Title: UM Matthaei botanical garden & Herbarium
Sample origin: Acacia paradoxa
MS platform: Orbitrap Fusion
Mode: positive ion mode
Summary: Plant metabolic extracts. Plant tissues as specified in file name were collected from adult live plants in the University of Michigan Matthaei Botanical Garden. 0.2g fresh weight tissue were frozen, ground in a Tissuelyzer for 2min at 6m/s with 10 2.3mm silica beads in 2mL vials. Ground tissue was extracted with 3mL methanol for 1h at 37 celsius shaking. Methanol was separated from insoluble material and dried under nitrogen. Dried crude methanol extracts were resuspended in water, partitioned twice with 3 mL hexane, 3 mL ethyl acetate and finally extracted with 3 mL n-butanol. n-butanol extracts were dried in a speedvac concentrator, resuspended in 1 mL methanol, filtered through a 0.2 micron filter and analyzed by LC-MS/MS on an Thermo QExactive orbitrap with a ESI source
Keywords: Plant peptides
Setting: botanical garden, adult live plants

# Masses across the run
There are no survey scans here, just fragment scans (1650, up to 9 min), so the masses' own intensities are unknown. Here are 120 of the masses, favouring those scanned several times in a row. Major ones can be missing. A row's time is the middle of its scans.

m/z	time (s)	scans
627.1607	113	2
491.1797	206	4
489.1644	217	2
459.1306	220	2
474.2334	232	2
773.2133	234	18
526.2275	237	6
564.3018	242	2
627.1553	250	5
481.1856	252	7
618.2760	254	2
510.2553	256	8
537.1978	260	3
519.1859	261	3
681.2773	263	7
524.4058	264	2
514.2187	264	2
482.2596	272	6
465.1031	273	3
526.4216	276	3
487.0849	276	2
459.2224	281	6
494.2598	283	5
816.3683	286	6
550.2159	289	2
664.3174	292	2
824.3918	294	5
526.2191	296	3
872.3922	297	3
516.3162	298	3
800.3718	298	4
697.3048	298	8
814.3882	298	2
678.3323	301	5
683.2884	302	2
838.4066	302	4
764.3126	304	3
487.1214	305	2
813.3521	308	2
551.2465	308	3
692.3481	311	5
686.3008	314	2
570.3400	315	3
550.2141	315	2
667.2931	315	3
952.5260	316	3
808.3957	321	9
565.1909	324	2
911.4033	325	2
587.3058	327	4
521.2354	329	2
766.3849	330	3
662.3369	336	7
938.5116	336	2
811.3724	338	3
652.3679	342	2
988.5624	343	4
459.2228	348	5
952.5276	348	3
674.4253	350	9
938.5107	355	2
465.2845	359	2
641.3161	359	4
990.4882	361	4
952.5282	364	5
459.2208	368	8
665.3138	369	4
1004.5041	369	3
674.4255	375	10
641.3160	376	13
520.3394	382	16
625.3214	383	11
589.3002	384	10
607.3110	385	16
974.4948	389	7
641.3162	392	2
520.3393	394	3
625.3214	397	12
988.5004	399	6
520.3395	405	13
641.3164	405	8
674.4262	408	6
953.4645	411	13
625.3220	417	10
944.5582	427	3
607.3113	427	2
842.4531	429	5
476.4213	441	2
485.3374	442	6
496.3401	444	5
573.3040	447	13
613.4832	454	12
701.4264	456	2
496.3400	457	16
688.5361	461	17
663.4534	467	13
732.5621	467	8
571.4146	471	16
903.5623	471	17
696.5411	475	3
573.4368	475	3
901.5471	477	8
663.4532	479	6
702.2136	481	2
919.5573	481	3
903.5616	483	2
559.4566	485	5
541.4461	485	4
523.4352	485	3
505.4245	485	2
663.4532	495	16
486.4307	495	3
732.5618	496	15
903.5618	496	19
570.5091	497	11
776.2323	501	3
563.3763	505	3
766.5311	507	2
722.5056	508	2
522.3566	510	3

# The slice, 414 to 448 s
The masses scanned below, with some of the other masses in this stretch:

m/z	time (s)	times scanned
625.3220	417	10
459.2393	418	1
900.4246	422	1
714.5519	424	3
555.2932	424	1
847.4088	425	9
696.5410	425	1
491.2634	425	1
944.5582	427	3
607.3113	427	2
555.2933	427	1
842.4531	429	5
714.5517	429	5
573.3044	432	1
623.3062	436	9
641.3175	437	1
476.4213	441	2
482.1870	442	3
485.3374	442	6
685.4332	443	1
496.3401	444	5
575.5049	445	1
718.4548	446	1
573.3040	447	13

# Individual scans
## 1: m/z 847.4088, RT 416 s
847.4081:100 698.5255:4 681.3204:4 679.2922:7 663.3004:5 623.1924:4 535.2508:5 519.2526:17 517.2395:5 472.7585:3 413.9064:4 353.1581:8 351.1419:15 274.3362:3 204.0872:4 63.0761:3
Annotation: Ion formula probably C42H64NaO16+.

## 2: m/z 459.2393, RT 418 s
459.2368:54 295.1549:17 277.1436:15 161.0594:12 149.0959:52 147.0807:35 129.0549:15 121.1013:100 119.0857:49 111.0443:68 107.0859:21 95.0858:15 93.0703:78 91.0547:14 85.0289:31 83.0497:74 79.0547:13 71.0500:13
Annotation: Ion formula probably C26H35O7+. Estimated probability 0.78.
Peak assignments:
- m/z 459.2368 C26H35O7+ precursor
- m/z 295.1549 C16H23O5+ loss of C10H12O2
- m/z 277.1436 C16H21O4+ loss of C10H14O3
- m/z 161.0594 C10H9O2+
- m/z 149.0959 C10H13O+
- m/z 147.0807 C10H11O+
- m/z 129.0549 C6H9O3+
- m/z 119.0857 C9H11+
- m/z 111.0443 C6H7O2+
- m/z 107.0859 C8H11+
- m/z 95.0858 C7H11+
- m/z 93.0703 C7H9+
- m/z 91.0547 C7H7+
- m/z 85.0289 C4H5O2+
- m/z 83.0497 C5H7O+
- m/z 79.0547 C6H7+
- m/z 71.0500 C4H7O+

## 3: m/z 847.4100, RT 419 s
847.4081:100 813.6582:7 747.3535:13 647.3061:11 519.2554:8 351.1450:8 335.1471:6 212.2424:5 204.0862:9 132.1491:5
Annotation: Ion formula probably C42H64NaO16+. This scan alone may not settle the call.

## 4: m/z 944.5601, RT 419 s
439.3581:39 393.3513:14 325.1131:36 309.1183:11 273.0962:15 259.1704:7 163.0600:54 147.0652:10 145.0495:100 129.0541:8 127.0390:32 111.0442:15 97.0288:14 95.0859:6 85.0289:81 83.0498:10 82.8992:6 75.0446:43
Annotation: Tentatively CC1OC(OC2C(OC3C(O)C(CO)OC(OC4CCC5(C)C(CCC6(C)C5CC=C5C7CC(C)(C)CCC7(C(=O)O)CCC56C)C4(C)C)C3O)OC(CO)C(O)C2O)C(O)C(O)C1O or a related isomer (C48H78O17, [M+NH4]+). Estimated probability 0.52. Class: Prenol lipids.
Peak assignments:
- m/z 439.3581 C30H47O2+
- m/z 393.3513 C29H45+
- m/z 325.1131 C12H21O10+
- m/z 309.1183 C12H21O9+
- m/z 273.0962 C12H17O7+
- m/z 259.1704 C17H23O2+
- m/z 163.0600 C6H11O5+
- m/z 147.0652 C6H11O4+
- m/z 145.0495 C6H9O4+
- m/z 129.0541 C6H9O3+
- m/z 127.0390 C6H7O3+
- m/z 111.0442 C6H7O2+
- m/z 97.0288 C5H5O2+
- m/z 95.0859 C7H11+
- m/z 85.0289 C4H5O2+
- m/z 83.0498 C5H7O+
- m/z 75.0446 C3H7O2+

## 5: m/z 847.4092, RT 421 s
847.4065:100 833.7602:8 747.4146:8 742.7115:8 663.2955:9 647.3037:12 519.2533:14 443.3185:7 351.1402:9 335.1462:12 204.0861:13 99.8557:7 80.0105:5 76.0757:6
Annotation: Ion formula probably C42H64NaO16+. This scan alone may not settle the call.

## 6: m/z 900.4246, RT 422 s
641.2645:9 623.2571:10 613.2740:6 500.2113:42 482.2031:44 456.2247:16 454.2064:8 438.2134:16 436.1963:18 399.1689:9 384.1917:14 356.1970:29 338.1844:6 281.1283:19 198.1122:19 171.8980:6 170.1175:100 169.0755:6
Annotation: Not annotated.

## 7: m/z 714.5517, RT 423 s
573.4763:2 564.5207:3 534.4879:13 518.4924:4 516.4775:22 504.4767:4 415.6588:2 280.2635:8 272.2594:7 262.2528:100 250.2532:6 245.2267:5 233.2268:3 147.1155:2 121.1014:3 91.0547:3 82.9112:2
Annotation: A weak lead: HexCer 34:2;O3, C40H75NO9, [M+H]+. Estimated probability 0.51.
Peak assignments:
- m/z 534.4879 C34H64NO3+ loss of C6H12O6
- m/z 518.4924 C34H64NO2+ loss of C6H12O7
- m/z 516.4775 C34H62NO2+ loss of C6H14O7
- m/z 504.4767 C33H62NO2+
- m/z 280.2635 C18H34NO+
- m/z 272.2594 C16H34NO2+
- m/z 262.2528 C18H32N+
- m/z 250.2532 C17H32N+
- m/z 245.2267 C18H29+

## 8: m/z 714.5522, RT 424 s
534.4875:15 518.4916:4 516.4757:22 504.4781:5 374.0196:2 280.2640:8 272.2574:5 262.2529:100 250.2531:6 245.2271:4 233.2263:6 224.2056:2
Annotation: A weak lead: HexCer 34:2;O3, C40H75NO9, [M+H]+. Estimated probability 0.51.
Peak assignments:
- m/z 534.4875 C34H64NO3+ loss of C6H12O6
- m/z 504.4781 C33H62NO2+
- m/z 280.2640 C18H34NO+
- m/z 262.2529 C18H32N+
- m/z 250.2531 C17H32N+
- m/z 245.2271 C18H29+
- m/z 233.2263 C17H29+

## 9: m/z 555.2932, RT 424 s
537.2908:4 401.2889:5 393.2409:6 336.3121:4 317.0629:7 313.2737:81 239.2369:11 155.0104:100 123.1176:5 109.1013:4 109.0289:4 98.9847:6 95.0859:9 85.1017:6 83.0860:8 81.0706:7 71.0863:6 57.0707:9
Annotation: Likely the lipid LPI 16:0 (C25H49O12P, [M+H-H2O]+). Estimated probability 0.72.
Peak assignments:
- m/z 401.2889 C22H41O6+ loss of C3H7O5P
- m/z 393.2409 C19H38O6P+ loss of C6H10O5
- m/z 317.0629 C9H18O10P+
- m/z 313.2737 C19H37O3+
- m/z 239.2369 C16H31O+
- m/z 155.0104 C3H8O5P+
- m/z 123.1176 C9H15+
- m/z 109.1013 C8H13+
- m/z 109.0289 C6H5O2+
- m/z 98.9847 H4O4P+
- m/z 95.0859 C7H11+
- m/z 85.1017 C6H13+
- m/z 83.0860 C6H11+
- m/z 81.0706 C6H9+
- m/z 71.0863 C5H11+
- m/z 57.0707 C4H9+

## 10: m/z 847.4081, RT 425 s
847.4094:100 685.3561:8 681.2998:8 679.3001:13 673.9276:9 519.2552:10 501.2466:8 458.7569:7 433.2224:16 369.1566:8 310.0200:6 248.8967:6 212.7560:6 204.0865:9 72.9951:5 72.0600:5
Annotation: Ion formula probably C42H64NaO16+. Estimated probability 0.77.
Peak assignments:
- m/z 847.4094 C42H64NaO16+ precursor
- m/z 685.3561 C36H54NaO11+ loss of C6H10O5
- m/z 679.3001 C34H47O14+ loss of C8H17NaO2
- m/z 519.2552 C26H40NaO9+
- m/z 501.2466 C26H38NaO8+
- m/z 369.1566 C18H25O8+
Ranked candidates for C42H64O16 [M+Na]+:
- COC(=O)C1(C)CCC2(C(=O)OC3OC(CO)C(O)C(O)C3O)CCC3(C)C(=CCC4C5(C)CC(=O)C(OC6OCC(O)C(O)C6O)C(C)(CO)C5CCC43C)C2C1, p=11%
- something else, p=89%

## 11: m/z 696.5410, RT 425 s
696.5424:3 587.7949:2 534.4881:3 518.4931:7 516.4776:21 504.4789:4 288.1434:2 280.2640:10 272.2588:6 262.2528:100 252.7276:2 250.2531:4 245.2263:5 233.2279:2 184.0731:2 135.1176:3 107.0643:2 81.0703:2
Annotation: C40H74NO8+; most likely C40H73NO8 as [M+H]+. No structure assigned. Estimated probability 0.96. Class: Sphingolipids.
Peak assignments:
- m/z 696.5424 C40H74NO8+ precursor
- m/z 518.4931 C34H64NO2+ loss of C6H10O6
- m/z 516.4776 C34H62NO2+ loss of C6H12O6
- m/z 504.4789 C33H62NO2+ loss of C7H12O6
- m/z 280.2640 C18H34NO+
- m/z 272.2588 C16H34NO2+
- m/z 262.2528 C18H32N+
- m/z 245.2263 C18H29+

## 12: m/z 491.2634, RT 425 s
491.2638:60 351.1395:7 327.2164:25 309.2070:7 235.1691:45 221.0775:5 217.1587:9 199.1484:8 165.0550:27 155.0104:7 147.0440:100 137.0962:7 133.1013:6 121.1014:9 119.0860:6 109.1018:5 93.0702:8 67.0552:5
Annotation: Ion formula probably C27H39O8+. This scan alone may not settle the call. Estimated probability 0.75.
Peak assignments:
- m/z 491.2638 C27H39O8+ precursor
- m/z 327.2164 C18H31O5+ loss of C9H8O3
- m/z 309.2070 C18H29O4+ loss of C9H10O4
- m/z 235.1691 C15H23O2+
- m/z 217.1587 C15H21O+
- m/z 199.1484 C15H19+
- m/z 165.0550 C9H9O3+
- m/z 147.0440 C9H7O2+
- m/z 137.0962 C9H13O+
- m/z 133.1013 C10H13+
- m/z 119.0860 C9H11+
- m/z 109.1018 C8H13+
- m/z 93.0702 C7H9+
- m/z 67.0552 C5H7+

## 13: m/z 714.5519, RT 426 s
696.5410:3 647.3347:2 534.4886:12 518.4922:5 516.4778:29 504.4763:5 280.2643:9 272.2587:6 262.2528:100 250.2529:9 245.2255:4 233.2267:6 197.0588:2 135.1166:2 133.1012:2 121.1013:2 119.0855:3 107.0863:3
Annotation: A weak lead: HexCer 34:2;O3, C40H75NO9, [M+H]+. Estimated probability 0.51.
Peak assignments:
- m/z 534.4886 C34H64NO3+ loss of C6H12O6
- m/z 518.4922 C34H64NO2+ loss of C6H12O7
- m/z 516.4778 C34H62NO2+ loss of C6H14O7
- m/z 504.4763 C33H62NO2+
- m/z 280.2643 C18H34NO+
- m/z 272.2587 C16H34NO2+
- m/z 262.2528 C18H32N+
- m/z 250.2529 C17H32N+
- m/z 233.2267 C17H29+

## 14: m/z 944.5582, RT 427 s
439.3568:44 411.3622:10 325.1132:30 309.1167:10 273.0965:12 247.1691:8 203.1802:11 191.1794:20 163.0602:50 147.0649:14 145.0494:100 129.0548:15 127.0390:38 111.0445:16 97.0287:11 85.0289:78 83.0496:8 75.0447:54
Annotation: Tentatively CC1OC(OC2C(OC3C(O)C(CO)OC(OC4CCC5(C)C(CCC6(C)C5CC=C5C7CC(C)(C)CCC7(C(=O)O)CCC56C)C4(C)C)C3O)OC(CO)C(O)C2O)C(O)C(O)C1O or a related isomer (C48H78O17, [M+NH4]+). Estimated probability 0.52. Class: Prenol lipids.
Peak assignments:
- m/z 439.3568 C30H47O2+
- m/z 411.3622 C29H47O+
- m/z 325.1132 C12H21O10+
- m/z 309.1167 C22H15NO+•
- m/z 273.0965 C12H17O7+
- m/z 247.1691 C16H23O2+
- m/z 203.1802 C15H23+
- m/z 191.1794 C14H23+
- m/z 163.0602 C6H11O5+
- m/z 147.0649 C6H11O4+
- m/z 145.0494 C6H9O4+
- m/z 129.0548 C6H9O3+
- m/z 127.0390 C6H7O3+
- m/z 111.0445 C6H7O2+
- m/z 97.0287 C5H5O2+
- m/z 85.0289 C4H5O2+
- m/z 83.0496 C5H7O+
- m/z 75.0447 C3H7O2+

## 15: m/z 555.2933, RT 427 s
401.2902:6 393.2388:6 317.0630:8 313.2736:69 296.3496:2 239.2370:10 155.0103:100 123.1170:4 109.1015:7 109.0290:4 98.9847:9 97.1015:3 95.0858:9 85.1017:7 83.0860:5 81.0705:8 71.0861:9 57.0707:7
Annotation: Likely the lipid LPI 16:0 (C25H49O12P, [M+H-H2O]+). Estimated probability 0.72.
Peak assignments:
- m/z 401.2902 C22H41O6+ loss of C3H7O5P
- m/z 317.0630 C9H18O10P+
- m/z 313.2736 C19H37O3+
- m/z 239.2370 C16H31O+
- m/z 155.0103 C3H8O5P+
- m/z 123.1170 C9H15+
- m/z 109.1015 C8H13+
- m/z 109.0290 C6H5O2+
- m/z 98.9847 H4O4P+
- m/z 95.0858 C7H11+
- m/z 85.1017 C6H13+
- m/z 83.0860 C6H11+
- m/z 81.0705 C6H9+
- m/z 71.0861 C5H11+
- m/z 57.0707 C4H9+

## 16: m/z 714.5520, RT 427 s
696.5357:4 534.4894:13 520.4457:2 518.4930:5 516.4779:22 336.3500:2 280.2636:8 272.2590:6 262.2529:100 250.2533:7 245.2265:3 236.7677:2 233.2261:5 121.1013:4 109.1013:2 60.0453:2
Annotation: A weak lead: HexCer 34:2;O3, C40H75NO9, [M+H]+. Estimated probability 0.51.
Peak assignments:
- m/z 534.4894 C34H64NO3+ loss of C6H12O6
- m/z 518.4930 C34H64NO2+ loss of C6H12O7
- m/z 516.4779 C34H62NO2+ loss of C6H14O7
- m/z 280.2636 C18H34NO+
- m/z 272.2590 C16H34NO2+
- m/z 262.2529 C18H32N+
- m/z 250.2533 C17H32N+
- m/z 233.2261 C17H29+

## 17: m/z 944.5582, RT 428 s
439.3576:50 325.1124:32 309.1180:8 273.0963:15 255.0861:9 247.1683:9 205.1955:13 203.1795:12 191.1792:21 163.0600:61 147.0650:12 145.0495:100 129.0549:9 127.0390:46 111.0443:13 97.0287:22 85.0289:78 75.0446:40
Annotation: Tentatively CC1OC(OC2C(OC3C(O)C(CO)OC(OC4CCC5(C)C(CCC6(C)C5CC=C5C7CC(C)(C)CCC7(C(=O)O)CCC56C)C4(C)C)C3O)OC(CO)C(O)C2O)C(O)C(O)C1O or a related isomer (C48H78O17, [M+NH4]+). Estimated probability 0.52. Class: Prenol lipids.
Peak assignments:
- m/z 439.3576 C30H47O2+
- m/z 325.1124 C12H21O10+
- m/z 309.1180 C12H21O9+
- m/z 273.0963 C12H17O7+
- m/z 255.0861 C12H15O6+
- m/z 205.1955 C15H25+
- m/z 203.1795 C15H23+
- m/z 191.1792 C14H23+
- m/z 163.0600 C6H11O5+
- m/z 147.0650 C6H11O4+
- m/z 145.0495 C6H9O4+
- m/z 129.0549 C6H9O3+
- m/z 127.0390 C6H7O3+
- m/z 111.0443 C6H7O2+
- m/z 97.0287 C5H5O2+
- m/z 85.0289 C4H5O2+
- m/z 75.0446 C3H7O2+

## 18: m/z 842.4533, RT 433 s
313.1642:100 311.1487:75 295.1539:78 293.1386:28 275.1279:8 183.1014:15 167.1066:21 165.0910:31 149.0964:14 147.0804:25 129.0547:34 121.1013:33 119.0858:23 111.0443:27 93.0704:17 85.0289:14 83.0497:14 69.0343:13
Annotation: C42H68NO16+; most likely C42H64O16 as [M+NH4]+. No structure assigned. Estimated probability 0.99.
Peak assignments:
- m/z 313.1642 C16H25O6+
- m/z 311.1487 C16H23O6+
- m/z 295.1539 C16H23O5+
- m/z 293.1386 C16H21O5+
- m/z 275.1279 C16H19O4+
- m/z 183.1014 C10H15O3+
- m/z 167.1066 C10H15O2+
- m/z 165.0910 C10H13O2+
- m/z 149.0964 C10H13O+
- m/z 147.0804 C10H11O+
- m/z 129.0547 C6H9O3+
- m/z 119.0858 C9H11+
- m/z 111.0443 C6H7O2+
- m/z 93.0704 C7H9+
- m/z 85.0289 C4H5O2+
- m/z 83.0497 C5H7O+
- m/z 69.0343 C4H5O+

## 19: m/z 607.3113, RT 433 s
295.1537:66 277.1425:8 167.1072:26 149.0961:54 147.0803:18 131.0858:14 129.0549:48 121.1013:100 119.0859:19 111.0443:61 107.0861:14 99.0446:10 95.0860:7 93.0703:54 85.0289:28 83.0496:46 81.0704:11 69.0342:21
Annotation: Ion formula C32H47O11+; adduct and structure open. Estimated probability 0.94.
Peak assignments:
- m/z 295.1537 C16H23O5+
- m/z 167.1072 C10H15O2+
- m/z 149.0961 C10H13O+
- m/z 147.0803 C10H11O+
- m/z 131.0858 C10H11+
- m/z 129.0549 C6H9O3+
- m/z 119.0859 C9H11+
- m/z 111.0443 C6H7O2+
- m/z 107.0861 C8H11+
- m/z 99.0446 C5H7O2+
- m/z 95.0860 C7H11+
- m/z 93.0703 C7H9+
- m/z 85.0289 C4H5O2+
- m/z 83.0496 C5H7O+
- m/z 81.0704 C6H9+
- m/z 69.0342 C4H5O+

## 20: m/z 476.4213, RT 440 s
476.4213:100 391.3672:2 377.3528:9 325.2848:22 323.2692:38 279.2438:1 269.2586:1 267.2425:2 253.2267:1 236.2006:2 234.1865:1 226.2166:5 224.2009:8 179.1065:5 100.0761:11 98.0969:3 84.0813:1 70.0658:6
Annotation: By mass alone: 100.0761 C5H10NO+, 98.0969 C6H12N+, 70.0658 C4H8N+. Formula candidates: C29H54N3O2+, score 0.46.

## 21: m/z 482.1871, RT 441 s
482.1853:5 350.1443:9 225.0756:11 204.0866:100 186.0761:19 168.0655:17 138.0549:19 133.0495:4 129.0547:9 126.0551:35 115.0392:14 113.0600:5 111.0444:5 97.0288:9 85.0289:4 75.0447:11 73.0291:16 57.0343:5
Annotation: Ion formula C19H32NO13+; adduct and structure open. Estimated probability 1.00. Class: Organooxygen compounds.
Peak assignments:
- m/z 482.1853 C19H32NO13+ precursor
- m/z 350.1443 C14H24NO9+ loss of C5H8O4
- m/z 225.0756 C11H13O5+
- m/z 204.0866 C8H14NO5+
- m/z 186.0761 C8H12NO4+
- m/z 168.0655 C8H10NO3+
- m/z 138.0549 C7H8NO2+
- m/z 133.0495 C5H9O4+
- m/z 129.0547 C6H9O3+
- m/z 126.0551 C6H8NO2+
- m/z 115.0392 C5H7O3+
- m/z 113.0600 C6H9O2+
- m/z 111.0444 C6H7O2+
- m/z 97.0288 C5H5O2+
- m/z 75.0447 C3H7O2+
- m/z 73.0291 C3H5O2+
- m/z 57.0343 C3H5O+

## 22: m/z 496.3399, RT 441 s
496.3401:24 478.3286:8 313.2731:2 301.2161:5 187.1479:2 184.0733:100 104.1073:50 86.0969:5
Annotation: Level 3: LPC 16:0 | C24H50NO7P | [M+H]+. The spectrum gives chain length, not branching or attachment site.
Peak assignments:
- m/z 496.3401 C24H51NO7P+ precursor
- m/z 478.3286 C24H49NO6P+ loss of H2O
- m/z 184.0733 C5H15NO4P+
- m/z 104.1073 C5H14NO+
- m/z 86.0969 C5H12N+

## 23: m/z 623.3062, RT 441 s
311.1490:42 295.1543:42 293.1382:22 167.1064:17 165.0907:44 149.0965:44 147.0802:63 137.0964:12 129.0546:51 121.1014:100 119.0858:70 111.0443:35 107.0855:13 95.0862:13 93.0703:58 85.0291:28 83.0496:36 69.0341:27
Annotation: Ion formula C32H47O12+; adduct and structure open. Estimated probability 0.94.
Peak assignments:
- m/z 311.1490 C16H23O6+
- m/z 295.1543 C16H23O5+
- m/z 293.1382 C16H21O5+
- m/z 167.1064 C10H15O2+
- m/z 165.0907 C10H13O2+
- m/z 149.0965 C10H13O+
- m/z 147.0802 C10H11O+
- m/z 137.0964 C9H13O+
- m/z 129.0546 C6H9O3+
- m/z 119.0858 C9H11+
- m/z 111.0443 C6H7O2+
- m/z 107.0855 C8H11+
- m/z 95.0862 C7H11+
- m/z 93.0703 C7H9+
- m/z 85.0291 C4H5O2+
- m/z 83.0496 C5H7O+
- m/z 69.0341 C4H5O+

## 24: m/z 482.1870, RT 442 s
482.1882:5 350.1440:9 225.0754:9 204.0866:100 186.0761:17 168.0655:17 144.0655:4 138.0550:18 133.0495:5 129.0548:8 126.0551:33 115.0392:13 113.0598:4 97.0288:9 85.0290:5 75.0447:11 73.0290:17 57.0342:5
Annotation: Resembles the [M+H-H2O]+ spectrum of Glycan Le-A Trisaccharide (CC(=O)NC1C(O)OC(CO)C(OC2OC(C)C(O)C(O)C2O)C1OC1OC(CO)C(O)C(O)C1O, m/z 512.1974); the precursor differs by -CH2O. Ion formula C19H32NO13+. Treat the relationship as a lead only.
Peak assignments:
- m/z 482.1882 C19H32NO13+ precursor
- m/z 204.0866 C8H14NO5+
- m/z 186.0761 C8H12NO4+
- m/z 168.0655 C8H10NO3+
- m/z 144.0655 C6H10NO3+
- m/z 138.0550 C7H8NO2+
- m/z 126.0551 C6H8NO2+
- m/z 115.0392 C5H7O3+
- m/z 97.0288 C5H5O2+

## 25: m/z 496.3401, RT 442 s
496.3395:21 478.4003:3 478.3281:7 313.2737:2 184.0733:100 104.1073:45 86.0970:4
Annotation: Fragments are those of a lysophosphatidylcholine. Mass fits LPC 16:0, C24H50NO7P, as [M+H]+.
Peak assignments:
- m/z 496.3395 C24H51NO7P+ precursor
- m/z 478.3281 C24H49NO6P+ loss of H2O
- m/z 184.0733 C5H15NO4P+
- m/z 104.1073 C5H14NO+
- m/z 86.0970 C5H12N+

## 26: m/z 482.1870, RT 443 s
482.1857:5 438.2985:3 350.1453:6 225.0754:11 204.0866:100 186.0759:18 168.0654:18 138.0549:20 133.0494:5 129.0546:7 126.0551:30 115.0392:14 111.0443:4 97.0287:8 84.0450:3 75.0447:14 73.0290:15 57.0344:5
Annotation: Ion formula C19H32NO13+; adduct and structure open. Estimated probability 1.00. Class: Organooxygen compounds.
Peak assignments:
- m/z 482.1857 C19H32NO13+ precursor
- m/z 350.1453 C14H24NO9+ loss of C5H8O4
- m/z 225.0754 C11H13O5+
- m/z 204.0866 C8H14NO5+
- m/z 186.0759 C8H12NO4+
- m/z 168.0654 C8H10NO3+
- m/z 138.0549 C7H8NO2+
- m/z 133.0494 C5H9O4+
- m/z 129.0546 C6H9O3+
- m/z 126.0551 C6H8NO2+
- m/z 115.0392 C5H7O3+
- m/z 111.0443 C6H7O2+
- m/z 97.0287 C5H5O2+
- m/z 75.0447 C3H7O2+
- m/z 73.0290 C3H5O2+
- m/z 57.0344 C3H5O+

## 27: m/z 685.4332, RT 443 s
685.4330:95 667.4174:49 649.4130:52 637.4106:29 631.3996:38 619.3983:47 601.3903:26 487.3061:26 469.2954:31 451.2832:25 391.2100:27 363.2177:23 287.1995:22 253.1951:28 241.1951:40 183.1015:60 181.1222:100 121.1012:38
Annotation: Precursor loses 2 H2O to 649.4130. Formula candidates: C40H61O9+, score 0.14.

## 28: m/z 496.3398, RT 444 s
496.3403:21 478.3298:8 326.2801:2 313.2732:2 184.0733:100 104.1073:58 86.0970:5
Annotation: [M+H]+ of LPC 16:0, C24H50NO7P (rule-based lipid annotation).
Peak assignments:
- m/z 496.3403 C24H51NO7P+ precursor
- m/z 478.3298 C24H49NO6P+ loss of H2O
- m/z 184.0733 C5H15NO4P+
- m/z 104.1073 C5H14NO+
- m/z 86.0970 C5H12N+

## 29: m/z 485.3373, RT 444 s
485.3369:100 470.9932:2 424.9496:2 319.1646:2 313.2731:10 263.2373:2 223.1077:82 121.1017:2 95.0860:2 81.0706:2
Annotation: Ion formula probably C29H45N2O4+. Estimated probability 0.58.
Peak assignments:
- m/z 485.3369 C29H45N2O4+ precursor
- m/z 313.2731 C19H37O3+ loss of C10H8N2O
- m/z 223.1077 C11H15N2O3+

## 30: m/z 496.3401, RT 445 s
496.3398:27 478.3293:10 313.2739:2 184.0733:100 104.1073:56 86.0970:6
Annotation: [M+H]+ of LPC 16:0, C24H50NO7P (rule-based lipid annotation).
Peak assignments:
- m/z 496.3398 C24H51NO7P+ precursor
- m/z 478.3293 C24H49NO6P+ loss of H2O
- m/z 184.0733 C5H15NO4P+
- m/z 104.1073 C5H14NO+
- m/z 86.0970 C5H12N+

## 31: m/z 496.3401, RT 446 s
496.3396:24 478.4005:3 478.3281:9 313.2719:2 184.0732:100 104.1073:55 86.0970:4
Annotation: LPC 16:0, C24H50NO7P, [M+H]+; lysophosphatidylcholine by its class-specific fragments.
Peak assignments:
- m/z 496.3396 C24H51NO7P+ precursor
- m/z 478.3281 C24H49NO6P+ loss of H2O
- m/z 184.0732 C5H15NO4P+
- m/z 104.1073 C5H14NO+
- m/z 86.0970 C5H12N+

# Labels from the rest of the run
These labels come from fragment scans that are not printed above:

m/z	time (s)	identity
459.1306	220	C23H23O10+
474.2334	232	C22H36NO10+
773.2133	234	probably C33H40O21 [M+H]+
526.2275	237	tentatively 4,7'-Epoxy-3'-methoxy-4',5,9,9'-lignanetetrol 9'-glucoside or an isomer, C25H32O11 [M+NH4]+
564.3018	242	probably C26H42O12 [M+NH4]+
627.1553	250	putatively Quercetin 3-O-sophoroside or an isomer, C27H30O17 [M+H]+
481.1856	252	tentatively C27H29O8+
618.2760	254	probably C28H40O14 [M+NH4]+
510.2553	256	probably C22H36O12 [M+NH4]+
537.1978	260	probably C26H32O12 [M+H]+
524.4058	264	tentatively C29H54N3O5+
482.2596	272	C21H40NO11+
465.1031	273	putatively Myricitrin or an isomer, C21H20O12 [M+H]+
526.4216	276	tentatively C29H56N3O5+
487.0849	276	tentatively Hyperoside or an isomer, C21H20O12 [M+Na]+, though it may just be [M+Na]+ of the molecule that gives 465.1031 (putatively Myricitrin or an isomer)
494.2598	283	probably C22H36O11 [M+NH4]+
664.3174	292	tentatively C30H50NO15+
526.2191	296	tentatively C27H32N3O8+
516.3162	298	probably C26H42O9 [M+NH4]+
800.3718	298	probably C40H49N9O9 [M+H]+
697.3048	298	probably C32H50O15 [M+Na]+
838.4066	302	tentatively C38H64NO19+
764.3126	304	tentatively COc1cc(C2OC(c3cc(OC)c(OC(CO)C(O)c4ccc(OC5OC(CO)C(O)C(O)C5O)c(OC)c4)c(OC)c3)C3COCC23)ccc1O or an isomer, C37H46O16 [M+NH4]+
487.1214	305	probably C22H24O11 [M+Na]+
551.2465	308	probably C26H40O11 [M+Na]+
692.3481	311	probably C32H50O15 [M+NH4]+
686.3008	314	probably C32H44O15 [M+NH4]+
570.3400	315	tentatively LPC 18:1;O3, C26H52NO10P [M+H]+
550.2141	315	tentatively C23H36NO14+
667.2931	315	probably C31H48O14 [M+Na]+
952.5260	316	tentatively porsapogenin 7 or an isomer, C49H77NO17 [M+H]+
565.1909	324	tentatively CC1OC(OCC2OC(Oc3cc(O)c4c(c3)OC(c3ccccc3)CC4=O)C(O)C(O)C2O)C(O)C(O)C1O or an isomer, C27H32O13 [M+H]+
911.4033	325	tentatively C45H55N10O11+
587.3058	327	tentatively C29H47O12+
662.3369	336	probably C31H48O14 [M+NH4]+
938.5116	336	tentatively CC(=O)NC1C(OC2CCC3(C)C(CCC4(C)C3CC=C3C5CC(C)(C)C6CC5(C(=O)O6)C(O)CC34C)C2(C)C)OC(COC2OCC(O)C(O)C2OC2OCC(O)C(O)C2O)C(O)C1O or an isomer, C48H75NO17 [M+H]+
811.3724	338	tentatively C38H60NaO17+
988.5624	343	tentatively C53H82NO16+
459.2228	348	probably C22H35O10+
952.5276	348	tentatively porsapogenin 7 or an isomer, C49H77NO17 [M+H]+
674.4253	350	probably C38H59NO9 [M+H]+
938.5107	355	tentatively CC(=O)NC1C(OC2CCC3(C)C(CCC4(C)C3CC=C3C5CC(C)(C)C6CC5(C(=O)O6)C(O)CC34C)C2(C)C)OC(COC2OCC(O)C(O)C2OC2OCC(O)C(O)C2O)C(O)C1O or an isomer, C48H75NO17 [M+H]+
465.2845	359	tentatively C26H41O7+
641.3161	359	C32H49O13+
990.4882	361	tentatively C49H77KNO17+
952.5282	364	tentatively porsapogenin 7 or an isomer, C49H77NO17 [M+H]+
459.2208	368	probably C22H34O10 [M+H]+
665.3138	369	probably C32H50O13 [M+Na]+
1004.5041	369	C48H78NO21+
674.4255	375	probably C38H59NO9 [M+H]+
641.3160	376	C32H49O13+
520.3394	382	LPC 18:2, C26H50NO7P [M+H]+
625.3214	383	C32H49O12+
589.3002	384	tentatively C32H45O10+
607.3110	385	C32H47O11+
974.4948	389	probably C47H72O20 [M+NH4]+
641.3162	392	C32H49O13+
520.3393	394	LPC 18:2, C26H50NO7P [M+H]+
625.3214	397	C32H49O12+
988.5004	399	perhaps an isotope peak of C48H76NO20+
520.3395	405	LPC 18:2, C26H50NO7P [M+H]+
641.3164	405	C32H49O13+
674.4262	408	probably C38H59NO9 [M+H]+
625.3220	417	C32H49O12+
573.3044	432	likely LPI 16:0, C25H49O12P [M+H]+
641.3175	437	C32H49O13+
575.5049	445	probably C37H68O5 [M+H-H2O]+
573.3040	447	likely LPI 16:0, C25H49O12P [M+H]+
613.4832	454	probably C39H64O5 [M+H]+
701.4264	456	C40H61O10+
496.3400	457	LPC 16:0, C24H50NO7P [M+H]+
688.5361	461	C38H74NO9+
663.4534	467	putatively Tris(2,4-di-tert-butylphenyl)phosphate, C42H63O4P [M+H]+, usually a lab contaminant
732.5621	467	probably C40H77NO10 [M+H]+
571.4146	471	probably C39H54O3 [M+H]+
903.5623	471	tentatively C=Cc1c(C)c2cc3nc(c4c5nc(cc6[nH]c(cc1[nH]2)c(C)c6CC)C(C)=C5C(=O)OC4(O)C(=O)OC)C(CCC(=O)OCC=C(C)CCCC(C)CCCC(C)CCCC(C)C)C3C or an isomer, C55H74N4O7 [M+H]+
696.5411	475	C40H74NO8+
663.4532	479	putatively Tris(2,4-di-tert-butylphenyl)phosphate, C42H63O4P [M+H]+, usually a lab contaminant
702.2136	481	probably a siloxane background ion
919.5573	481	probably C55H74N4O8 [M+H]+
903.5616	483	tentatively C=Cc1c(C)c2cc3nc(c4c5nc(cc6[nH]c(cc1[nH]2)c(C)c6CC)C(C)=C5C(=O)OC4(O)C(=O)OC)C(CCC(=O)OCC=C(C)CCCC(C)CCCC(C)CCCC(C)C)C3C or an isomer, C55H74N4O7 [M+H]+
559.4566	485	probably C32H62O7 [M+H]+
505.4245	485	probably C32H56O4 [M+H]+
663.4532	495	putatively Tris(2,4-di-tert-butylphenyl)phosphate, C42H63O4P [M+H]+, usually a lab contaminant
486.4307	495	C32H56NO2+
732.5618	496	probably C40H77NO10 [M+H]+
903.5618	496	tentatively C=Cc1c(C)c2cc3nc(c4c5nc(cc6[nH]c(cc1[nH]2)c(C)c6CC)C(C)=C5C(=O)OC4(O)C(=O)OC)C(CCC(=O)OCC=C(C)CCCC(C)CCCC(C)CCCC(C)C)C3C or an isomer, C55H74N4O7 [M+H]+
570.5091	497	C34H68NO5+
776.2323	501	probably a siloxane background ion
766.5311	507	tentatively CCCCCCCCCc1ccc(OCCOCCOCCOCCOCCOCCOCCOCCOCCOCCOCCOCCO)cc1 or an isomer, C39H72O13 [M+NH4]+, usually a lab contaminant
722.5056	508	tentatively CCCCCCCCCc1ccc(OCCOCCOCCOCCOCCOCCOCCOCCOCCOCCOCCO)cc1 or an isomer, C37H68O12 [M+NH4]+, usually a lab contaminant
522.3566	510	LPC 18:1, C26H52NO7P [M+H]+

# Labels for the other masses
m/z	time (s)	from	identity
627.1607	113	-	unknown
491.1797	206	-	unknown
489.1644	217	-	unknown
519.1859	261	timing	probably [M+H-H2O]+ of the molecule that gives 537.1978 (C26H32O12)
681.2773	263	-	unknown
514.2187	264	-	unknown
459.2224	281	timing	probably [M+H-H2O]+ of the molecule that gives 494.2598 (C22H36O11)
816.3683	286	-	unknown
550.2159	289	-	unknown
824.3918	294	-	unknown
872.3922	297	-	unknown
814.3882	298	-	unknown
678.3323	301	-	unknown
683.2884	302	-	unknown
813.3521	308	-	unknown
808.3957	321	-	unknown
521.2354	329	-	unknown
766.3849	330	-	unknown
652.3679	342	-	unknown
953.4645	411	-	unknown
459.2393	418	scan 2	tentatively C26H35O7+
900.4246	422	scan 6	unknown
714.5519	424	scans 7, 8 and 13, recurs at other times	tentatively HexCer 34:2;O3, C40H75NO9 [M+H]+ (perhaps background, or a peak's tail)
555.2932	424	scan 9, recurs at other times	likely LPI 16:0, C25H49O12P [M+H-H2O]+ (perhaps background, or a peak's tail)
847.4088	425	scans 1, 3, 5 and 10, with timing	probably [M+Na]+ of the molecule that gives 842.4531 (C42H64O16)
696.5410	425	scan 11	probably C40H73NO8 [M+H]+
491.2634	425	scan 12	tentatively C27H39O8+
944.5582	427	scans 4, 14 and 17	tentatively CC1OC(OC2C(OC3C(O)C(CO)OC(OC4CCC5(C)C(CCC6(C)C5CC=C5C7CC(C)(C)CCC7(C(=O)O)CCC56C)C4(C)C)C3O)OC(CO)C(O)C2O)C(O)C(O)C1O or an isomer, C48H78O17 [M+NH4]+
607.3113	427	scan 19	C32H47O11+
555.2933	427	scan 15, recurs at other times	likely LPI 16:0, C25H49O12P [M+H-H2O]+ (perhaps background, or a peak's tail)
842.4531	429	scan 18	probably C42H64O16 [M+NH4]+
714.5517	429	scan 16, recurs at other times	tentatively HexCer 34:2;O3, C40H75NO9 [M+H]+ (perhaps background, or a peak's tail)
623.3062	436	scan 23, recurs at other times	C32H47O12+ (perhaps background, or a peak's tail)
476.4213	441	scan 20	unknown
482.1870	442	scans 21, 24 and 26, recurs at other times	C19H32NO13+ (perhaps background, or a peak's tail)
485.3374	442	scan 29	tentatively C29H45N2O4+
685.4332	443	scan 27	unknown
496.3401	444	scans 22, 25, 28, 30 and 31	LPC 16:0, C24H50NO7P [M+H]+
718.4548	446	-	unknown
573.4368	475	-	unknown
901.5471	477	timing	probably [M+H-H2O]+ of the molecule that gives 919.5573 (C55H74N4O8)
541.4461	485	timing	probably [M+H-H2O]+ of the molecule that gives 559.4566 (C32H62O7)
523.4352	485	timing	probably [M+H-2H2O]+ of the molecule that gives 559.4566 (C32H62O7)
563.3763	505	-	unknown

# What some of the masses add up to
- At 260 s, 2 masses probably come from one molecule, C26H32O12: 537.1978 [M+H]+ and 519.1859 [M+H-H2O]+.
- At 283 s, 2 masses probably come from one molecule, C22H36O11: 494.2598 [M+NH4]+ and 459.2224 [M+H-H2O]+.
- At 429 s, 2 masses probably come from one molecule, C42H64O16: 842.4531 [M+NH4]+ and 847.4088 [M+Na]+.
- At 481 s, 2 masses probably come from one molecule, C55H74N4O8: 919.5573 [M+H]+ and 901.5471 [M+H-H2O]+.
- At 485 s, 3 masses probably come from one molecule, C32H62O7: 559.4566 [M+H]+, 541.4461 [M+H-H2O]+ and 523.4352 [M+H-2H2O]+.